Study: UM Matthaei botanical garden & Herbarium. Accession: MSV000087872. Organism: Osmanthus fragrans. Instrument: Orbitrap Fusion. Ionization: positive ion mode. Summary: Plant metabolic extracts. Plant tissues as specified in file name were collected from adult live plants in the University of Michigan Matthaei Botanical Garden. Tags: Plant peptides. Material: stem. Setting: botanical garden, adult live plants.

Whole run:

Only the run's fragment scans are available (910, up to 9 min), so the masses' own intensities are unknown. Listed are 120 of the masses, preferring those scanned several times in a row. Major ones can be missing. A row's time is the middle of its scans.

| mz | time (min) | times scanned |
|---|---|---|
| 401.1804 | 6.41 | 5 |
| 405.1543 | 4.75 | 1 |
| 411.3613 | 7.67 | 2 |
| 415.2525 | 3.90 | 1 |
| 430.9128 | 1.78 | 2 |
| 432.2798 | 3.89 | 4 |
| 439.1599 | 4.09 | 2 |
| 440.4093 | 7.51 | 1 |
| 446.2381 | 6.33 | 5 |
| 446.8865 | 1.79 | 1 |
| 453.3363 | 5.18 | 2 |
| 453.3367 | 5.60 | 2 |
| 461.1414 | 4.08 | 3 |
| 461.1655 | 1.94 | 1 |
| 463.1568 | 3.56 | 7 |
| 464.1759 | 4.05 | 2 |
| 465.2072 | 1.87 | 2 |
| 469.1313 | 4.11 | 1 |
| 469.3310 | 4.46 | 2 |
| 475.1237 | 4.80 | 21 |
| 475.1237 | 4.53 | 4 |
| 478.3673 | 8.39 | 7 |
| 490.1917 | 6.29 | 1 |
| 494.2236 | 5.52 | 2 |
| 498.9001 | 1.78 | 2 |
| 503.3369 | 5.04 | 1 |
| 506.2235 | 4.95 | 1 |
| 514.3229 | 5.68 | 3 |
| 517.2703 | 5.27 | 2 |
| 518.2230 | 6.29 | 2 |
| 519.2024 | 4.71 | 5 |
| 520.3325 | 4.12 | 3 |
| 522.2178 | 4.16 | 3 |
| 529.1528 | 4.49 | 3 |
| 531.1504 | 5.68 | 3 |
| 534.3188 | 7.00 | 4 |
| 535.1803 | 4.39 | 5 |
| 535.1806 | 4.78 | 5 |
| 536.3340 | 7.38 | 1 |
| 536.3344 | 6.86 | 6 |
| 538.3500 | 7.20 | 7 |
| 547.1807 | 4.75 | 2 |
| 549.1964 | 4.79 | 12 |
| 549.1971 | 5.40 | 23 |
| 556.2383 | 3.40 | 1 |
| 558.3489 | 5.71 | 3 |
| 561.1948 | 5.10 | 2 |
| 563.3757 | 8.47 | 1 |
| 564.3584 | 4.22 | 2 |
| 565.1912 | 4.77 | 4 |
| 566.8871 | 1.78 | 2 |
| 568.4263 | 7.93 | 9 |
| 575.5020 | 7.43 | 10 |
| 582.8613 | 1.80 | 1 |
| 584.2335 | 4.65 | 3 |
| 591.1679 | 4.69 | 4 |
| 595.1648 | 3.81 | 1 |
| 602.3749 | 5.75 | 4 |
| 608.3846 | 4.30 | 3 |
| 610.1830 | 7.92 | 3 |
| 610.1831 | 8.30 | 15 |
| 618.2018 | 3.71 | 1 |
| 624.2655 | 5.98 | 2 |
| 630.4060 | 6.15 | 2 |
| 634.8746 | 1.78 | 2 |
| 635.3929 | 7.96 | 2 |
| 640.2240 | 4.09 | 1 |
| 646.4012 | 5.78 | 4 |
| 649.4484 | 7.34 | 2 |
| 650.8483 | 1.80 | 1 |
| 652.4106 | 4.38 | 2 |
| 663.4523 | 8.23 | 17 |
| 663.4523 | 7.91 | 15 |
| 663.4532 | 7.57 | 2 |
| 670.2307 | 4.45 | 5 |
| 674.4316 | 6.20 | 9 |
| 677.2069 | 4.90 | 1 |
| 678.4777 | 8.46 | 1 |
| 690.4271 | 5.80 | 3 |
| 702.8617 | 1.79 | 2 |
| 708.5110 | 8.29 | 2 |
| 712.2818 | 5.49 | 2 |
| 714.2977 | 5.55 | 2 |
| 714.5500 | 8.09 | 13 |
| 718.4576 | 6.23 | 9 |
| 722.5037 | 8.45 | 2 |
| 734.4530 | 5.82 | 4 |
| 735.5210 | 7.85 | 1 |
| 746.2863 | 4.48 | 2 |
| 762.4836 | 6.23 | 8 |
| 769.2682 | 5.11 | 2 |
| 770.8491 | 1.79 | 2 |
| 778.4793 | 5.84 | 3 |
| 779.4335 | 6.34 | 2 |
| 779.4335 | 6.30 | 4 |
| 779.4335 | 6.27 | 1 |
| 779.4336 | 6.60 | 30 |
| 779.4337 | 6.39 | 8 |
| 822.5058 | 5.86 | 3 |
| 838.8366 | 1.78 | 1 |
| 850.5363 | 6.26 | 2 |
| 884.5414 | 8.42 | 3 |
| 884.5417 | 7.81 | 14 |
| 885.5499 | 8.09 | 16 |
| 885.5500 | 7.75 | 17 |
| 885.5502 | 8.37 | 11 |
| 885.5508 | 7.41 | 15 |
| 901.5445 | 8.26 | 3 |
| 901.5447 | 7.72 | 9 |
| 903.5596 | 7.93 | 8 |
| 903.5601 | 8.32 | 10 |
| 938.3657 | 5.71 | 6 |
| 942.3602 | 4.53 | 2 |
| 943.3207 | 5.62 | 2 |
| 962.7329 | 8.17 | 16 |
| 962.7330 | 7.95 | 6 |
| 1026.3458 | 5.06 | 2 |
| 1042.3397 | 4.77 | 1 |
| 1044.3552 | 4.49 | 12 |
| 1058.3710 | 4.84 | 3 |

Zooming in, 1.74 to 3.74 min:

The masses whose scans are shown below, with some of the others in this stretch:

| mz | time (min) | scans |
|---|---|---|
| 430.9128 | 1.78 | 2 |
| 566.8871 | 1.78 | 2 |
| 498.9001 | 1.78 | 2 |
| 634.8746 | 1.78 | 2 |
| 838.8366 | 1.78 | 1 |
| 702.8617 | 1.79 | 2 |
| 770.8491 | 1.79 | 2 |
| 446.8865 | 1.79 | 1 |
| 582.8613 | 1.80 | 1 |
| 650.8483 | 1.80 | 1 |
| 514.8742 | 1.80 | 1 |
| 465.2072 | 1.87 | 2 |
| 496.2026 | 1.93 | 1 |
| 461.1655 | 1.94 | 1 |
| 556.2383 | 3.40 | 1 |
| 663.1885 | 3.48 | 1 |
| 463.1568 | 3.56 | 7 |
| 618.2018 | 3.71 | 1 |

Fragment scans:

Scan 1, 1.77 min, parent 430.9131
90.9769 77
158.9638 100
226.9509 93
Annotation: Likely salt cluster ion.

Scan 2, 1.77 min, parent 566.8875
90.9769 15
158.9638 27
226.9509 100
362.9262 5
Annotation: Likely salt cluster ion.

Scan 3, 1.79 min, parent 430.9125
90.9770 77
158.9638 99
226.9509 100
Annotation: Likely salt cluster ion.

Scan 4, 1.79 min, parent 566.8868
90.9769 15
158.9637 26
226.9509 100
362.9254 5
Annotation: Likely salt cluster ion.

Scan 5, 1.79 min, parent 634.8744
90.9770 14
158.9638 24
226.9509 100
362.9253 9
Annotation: Likely salt cluster ion.

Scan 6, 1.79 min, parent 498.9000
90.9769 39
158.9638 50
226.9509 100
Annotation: Likely salt cluster ion.

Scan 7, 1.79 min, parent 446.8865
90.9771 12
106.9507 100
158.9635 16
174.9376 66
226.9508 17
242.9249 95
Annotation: Likely inorganic or metal-containing ion.

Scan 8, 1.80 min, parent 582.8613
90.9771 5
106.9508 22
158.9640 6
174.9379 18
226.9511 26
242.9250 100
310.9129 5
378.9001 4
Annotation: Likely inorganic or metal-containing ion.

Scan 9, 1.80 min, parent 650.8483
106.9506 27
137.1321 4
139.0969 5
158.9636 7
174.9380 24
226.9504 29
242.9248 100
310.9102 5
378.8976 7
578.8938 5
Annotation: Likely inorganic or metal-containing ion.

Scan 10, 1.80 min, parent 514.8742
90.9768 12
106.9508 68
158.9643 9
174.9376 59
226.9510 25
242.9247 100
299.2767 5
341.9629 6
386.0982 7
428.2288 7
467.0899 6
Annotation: Likely inorganic or metal-containing ion.

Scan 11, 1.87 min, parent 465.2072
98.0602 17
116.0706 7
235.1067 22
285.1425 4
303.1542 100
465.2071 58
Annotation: Tentatively COC1=C(NC(CCC(N)=O)COC2OC(CO)C(O)C(O)C2O)CC(O)(CO)CC1=O or a related isomer (C19H32N2O11, [M+H]+).
Candidates for C19H32N2O11 [M+H]+, with the chance of each:
  0.38 COC1=C(NC(CCC(N)=O)COC2OC(CO)C(O)C(O)C2O)CC(O)(CO)CC1=O
  0.18 COC1=C(NC(CCC(N)=O)COC2C(CO)OC(O)C(O)C2O)CC(O)(CO)CC1=O
  0.03 COC1=C(NC(CO)CCC(N)=O)CC(CO)(OC2C(CO)OC(O)C(O)C2O)CC1=O
  0.41 other
Peaks:
  98.0602 C5H8NO+
  116.0706 C5H10NO2+
  303.1542 C13H23N2O6+
  465.2071 C19H33N2O11+ (precursor)

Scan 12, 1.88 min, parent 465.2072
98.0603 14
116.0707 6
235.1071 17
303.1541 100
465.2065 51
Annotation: Tentatively COC1=C(NC(CCC(N)=O)COC2OC(CO)C(O)C(O)C2O)CC(O)(CO)CC1=O or a related isomer (C19H32N2O11, [M+H]+).
Candidates for C19H32N2O11 [M+H]+, with the chance of each:
  0.38 COC1=C(NC(CCC(N)=O)COC2OC(CO)C(O)C(O)C2O)CC(O)(CO)CC1=O
  0.18 COC1=C(NC(CCC(N)=O)COC2C(CO)OC(O)C(O)C2O)CC(O)(CO)CC1=O
  0.03 COC1=C(NC(CO)CCC(N)=O)CC(CO)(OC2C(CO)OC(O)C(O)C2O)CC1=O
  0.41 other
Peaks:
  98.0603 C5H8NO+
  116.0707 C5H10NO2+
  235.1071 C12H15N2O3+
  303.1541 C13H23N2O6+
  465.2065 C19H33N2O11+ (precursor)

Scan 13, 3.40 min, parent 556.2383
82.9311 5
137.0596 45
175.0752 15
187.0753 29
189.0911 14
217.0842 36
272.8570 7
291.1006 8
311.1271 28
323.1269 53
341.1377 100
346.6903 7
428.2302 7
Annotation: Ion formula C26H38NO12+; adduct and structure open. This scan alone may not settle the call. Much of the strong signal is not assigned to this ion.

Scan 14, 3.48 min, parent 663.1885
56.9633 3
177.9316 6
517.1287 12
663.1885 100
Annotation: Ion formula probably C29H36NaO16+. This scan alone may not settle the call.

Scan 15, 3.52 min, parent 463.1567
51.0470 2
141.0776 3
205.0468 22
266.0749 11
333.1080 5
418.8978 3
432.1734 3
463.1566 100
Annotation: Ion formula C21H28NaO10+; adduct and structure open. This scan alone may not settle the call.

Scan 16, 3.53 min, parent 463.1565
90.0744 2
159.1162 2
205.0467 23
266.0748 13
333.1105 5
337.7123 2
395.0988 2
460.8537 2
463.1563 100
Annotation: Tentatively COc1cc(C(O)C(CO)Oc2c(OC)cc(C(O)C(O)CO)cc2OC)ccc1O (C21H28O10, [M+Na]+). This scan alone may not settle the call.
Candidates for C21H28O10 [M+Na]+, with the chance of each:
  0.55 COc1cc(C(O)C(CO)Oc2c(OC)cc(C(O)C(O)CO)cc2OC)ccc1O
  0.45 other
Peaks:
  159.1162 C12H15+
  205.0467 C9H10NaO4+
  463.1563 C21H28NaO10+ (precursor)

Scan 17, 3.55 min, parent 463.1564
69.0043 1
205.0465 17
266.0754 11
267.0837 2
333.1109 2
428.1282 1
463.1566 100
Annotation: Tentatively COc1cc(C(O)C(CO)Oc2c(OC)cc(C(O)C(O)CO)cc2OC)ccc1O (C21H28O10, [M+Na]+). This scan alone may not settle the call.
Candidates for C21H28O10 [M+Na]+, with the chance of each:
  0.55 COc1cc(C(O)C(CO)Oc2c(OC)cc(C(O)C(O)CO)cc2OC)ccc1O
  0.45 other
Peaks:
  205.0465 C9H10NaO4+
  266.0754 C11H15NaO6+•
  267.0837 C11H16NaO6+
  463.1566 C21H28NaO10+ (precursor)

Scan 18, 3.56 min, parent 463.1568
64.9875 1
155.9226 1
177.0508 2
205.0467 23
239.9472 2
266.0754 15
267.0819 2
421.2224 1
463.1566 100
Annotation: Tentatively COc1cc(C(O)C(CO)Oc2c(OC)cc(C(O)C(O)CO)cc2OC)ccc1O (C21H28O10, [M+Na]+).
Candidates for C21H28O10 [M+Na]+, with the chance of each:
  0.60 COc1cc(C(O)C(CO)Oc2c(OC)cc(C(O)C(O)CO)cc2OC)ccc1O
  0.40 other
Peaks:
  205.0467 C9H10NaO4+
  266.0754 C11H15NaO6+•
  463.1566 C21H28NaO10+ (precursor)

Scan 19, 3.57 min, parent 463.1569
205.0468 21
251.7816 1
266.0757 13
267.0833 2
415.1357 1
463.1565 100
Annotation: Tentatively COc1cc(C(O)C(CO)Oc2c(OC)cc(C(O)C(O)CO)cc2OC)ccc1O (C21H28O10, [M+Na]+).
Candidates for C21H28O10 [M+Na]+, with the chance of each:
  0.60 COc1cc(C(O)C(CO)Oc2c(OC)cc(C(O)C(O)CO)cc2OC)ccc1O
  0.40 other
Peaks:
  205.0468 C9H10NaO4+
  266.0757 C11H15NaO6+•
  267.0833 C11H16NaO6+
  415.1357 C20H24NaO8+ (loss of CH4O2)
  463.1565 C21H28NaO10+ (precursor)

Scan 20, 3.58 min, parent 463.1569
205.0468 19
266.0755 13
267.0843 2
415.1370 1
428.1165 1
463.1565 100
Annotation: Tentatively COc1cc(C(O)C(CO)Oc2c(OC)cc(C(O)C(O)CO)cc2OC)ccc1O (C21H28O10, [M+Na]+).
Candidates for C21H28O10 [M+Na]+, with the chance of each:
  0.61 COc1cc(C(O)C(CO)Oc2c(OC)cc(C(O)C(O)CO)cc2OC)ccc1O
  0.39 other
Peaks:
  205.0468 C9H10NaO4+
  266.0755 C11H15NaO6+•
  267.0843 C11H16NaO6+
  415.1370 C20H24NaO8+ (loss of CH4O2)
  463.1565 C21H28NaO10+ (precursor)

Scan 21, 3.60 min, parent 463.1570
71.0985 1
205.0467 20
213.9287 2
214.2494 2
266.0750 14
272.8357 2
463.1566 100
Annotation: Tentatively COc1cc(C(O)C(CO)Oc2c(OC)cc(C(O)C(O)CO)cc2OC)ccc1O (C21H28O10, [M+Na]+). This scan alone may not settle the call.
Candidates for C21H28O10 [M+Na]+, with the chance of each:
  0.55 COc1cc(C(O)C(CO)Oc2c(OC)cc(C(O)C(O)CO)cc2OC)ccc1O
  0.45 other
Peaks:
  205.0467 C9H10NaO4+
  266.0750 C11H15NaO6+•
  463.1566 C21H28NaO10+ (precursor)

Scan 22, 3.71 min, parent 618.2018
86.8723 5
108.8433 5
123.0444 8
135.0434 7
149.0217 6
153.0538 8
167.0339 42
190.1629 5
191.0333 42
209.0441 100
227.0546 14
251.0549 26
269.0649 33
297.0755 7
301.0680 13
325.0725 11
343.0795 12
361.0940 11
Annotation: Ion formula probably C26H36NO16+.
Peaks:
  123.0444 C7H7O2+
  135.0434 C8H7O2+
  167.0339 C8H7O4+
  191.0333 C10H7O4+
  209.0441 C10H9O5+
  227.0546 C10H11O6+
  251.0549 C12H11O6+
  269.0649 C12H13O7+
  297.0755 C17H13O5+
  325.0725 C18H13O6+
  361.0940 C18H17O8+

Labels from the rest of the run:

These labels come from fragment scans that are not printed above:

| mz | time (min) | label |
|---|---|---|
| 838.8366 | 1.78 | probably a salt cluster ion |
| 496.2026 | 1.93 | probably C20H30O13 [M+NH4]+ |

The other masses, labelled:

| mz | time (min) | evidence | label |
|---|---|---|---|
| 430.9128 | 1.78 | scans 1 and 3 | probably a salt cluster ion |
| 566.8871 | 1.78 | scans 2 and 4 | probably a salt cluster ion |
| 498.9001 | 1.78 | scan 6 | probably a salt cluster ion |
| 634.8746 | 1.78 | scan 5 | probably a salt cluster ion |
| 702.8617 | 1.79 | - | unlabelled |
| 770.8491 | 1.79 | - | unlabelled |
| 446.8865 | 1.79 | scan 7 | probably an inorganic or metal-containing ion |
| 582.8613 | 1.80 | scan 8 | probably an inorganic or metal-containing ion |
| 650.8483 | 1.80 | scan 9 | probably an inorganic or metal-containing ion |
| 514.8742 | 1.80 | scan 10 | probably an inorganic or metal-containing ion |
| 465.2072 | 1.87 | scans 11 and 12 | tentatively COC1=C(NC(CCC(N)=O)COC2OC(CO)C(O)C(O)C2O)CC(O)(CO)CC1=O or an isomer, C19H32N2O11 [M+H]+ |
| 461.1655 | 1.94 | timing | probably [M+H-H2O]+ of the molecule that gives 496.2026 (C20H30O13) |
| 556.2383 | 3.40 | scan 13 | probably C26H38NO12+ (the spectrum may be mixed) |
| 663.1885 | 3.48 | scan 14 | tentatively C29H36NaO16+ |
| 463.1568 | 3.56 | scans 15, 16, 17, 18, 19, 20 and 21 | tentatively COc1cc(C(O)C(CO)Oc2c(OC)cc(C(O)C(O)CO)cc2OC)ccc1O, C21H28O10 [M+Na]+ |
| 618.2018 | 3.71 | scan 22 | tentatively C26H36NO16+ |

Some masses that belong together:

- At 1.93 min, 2 masses probably come from one molecule, C20H30O13: 496.2026 [M+NH4]+ and 461.1655 [M+H-H2O]+.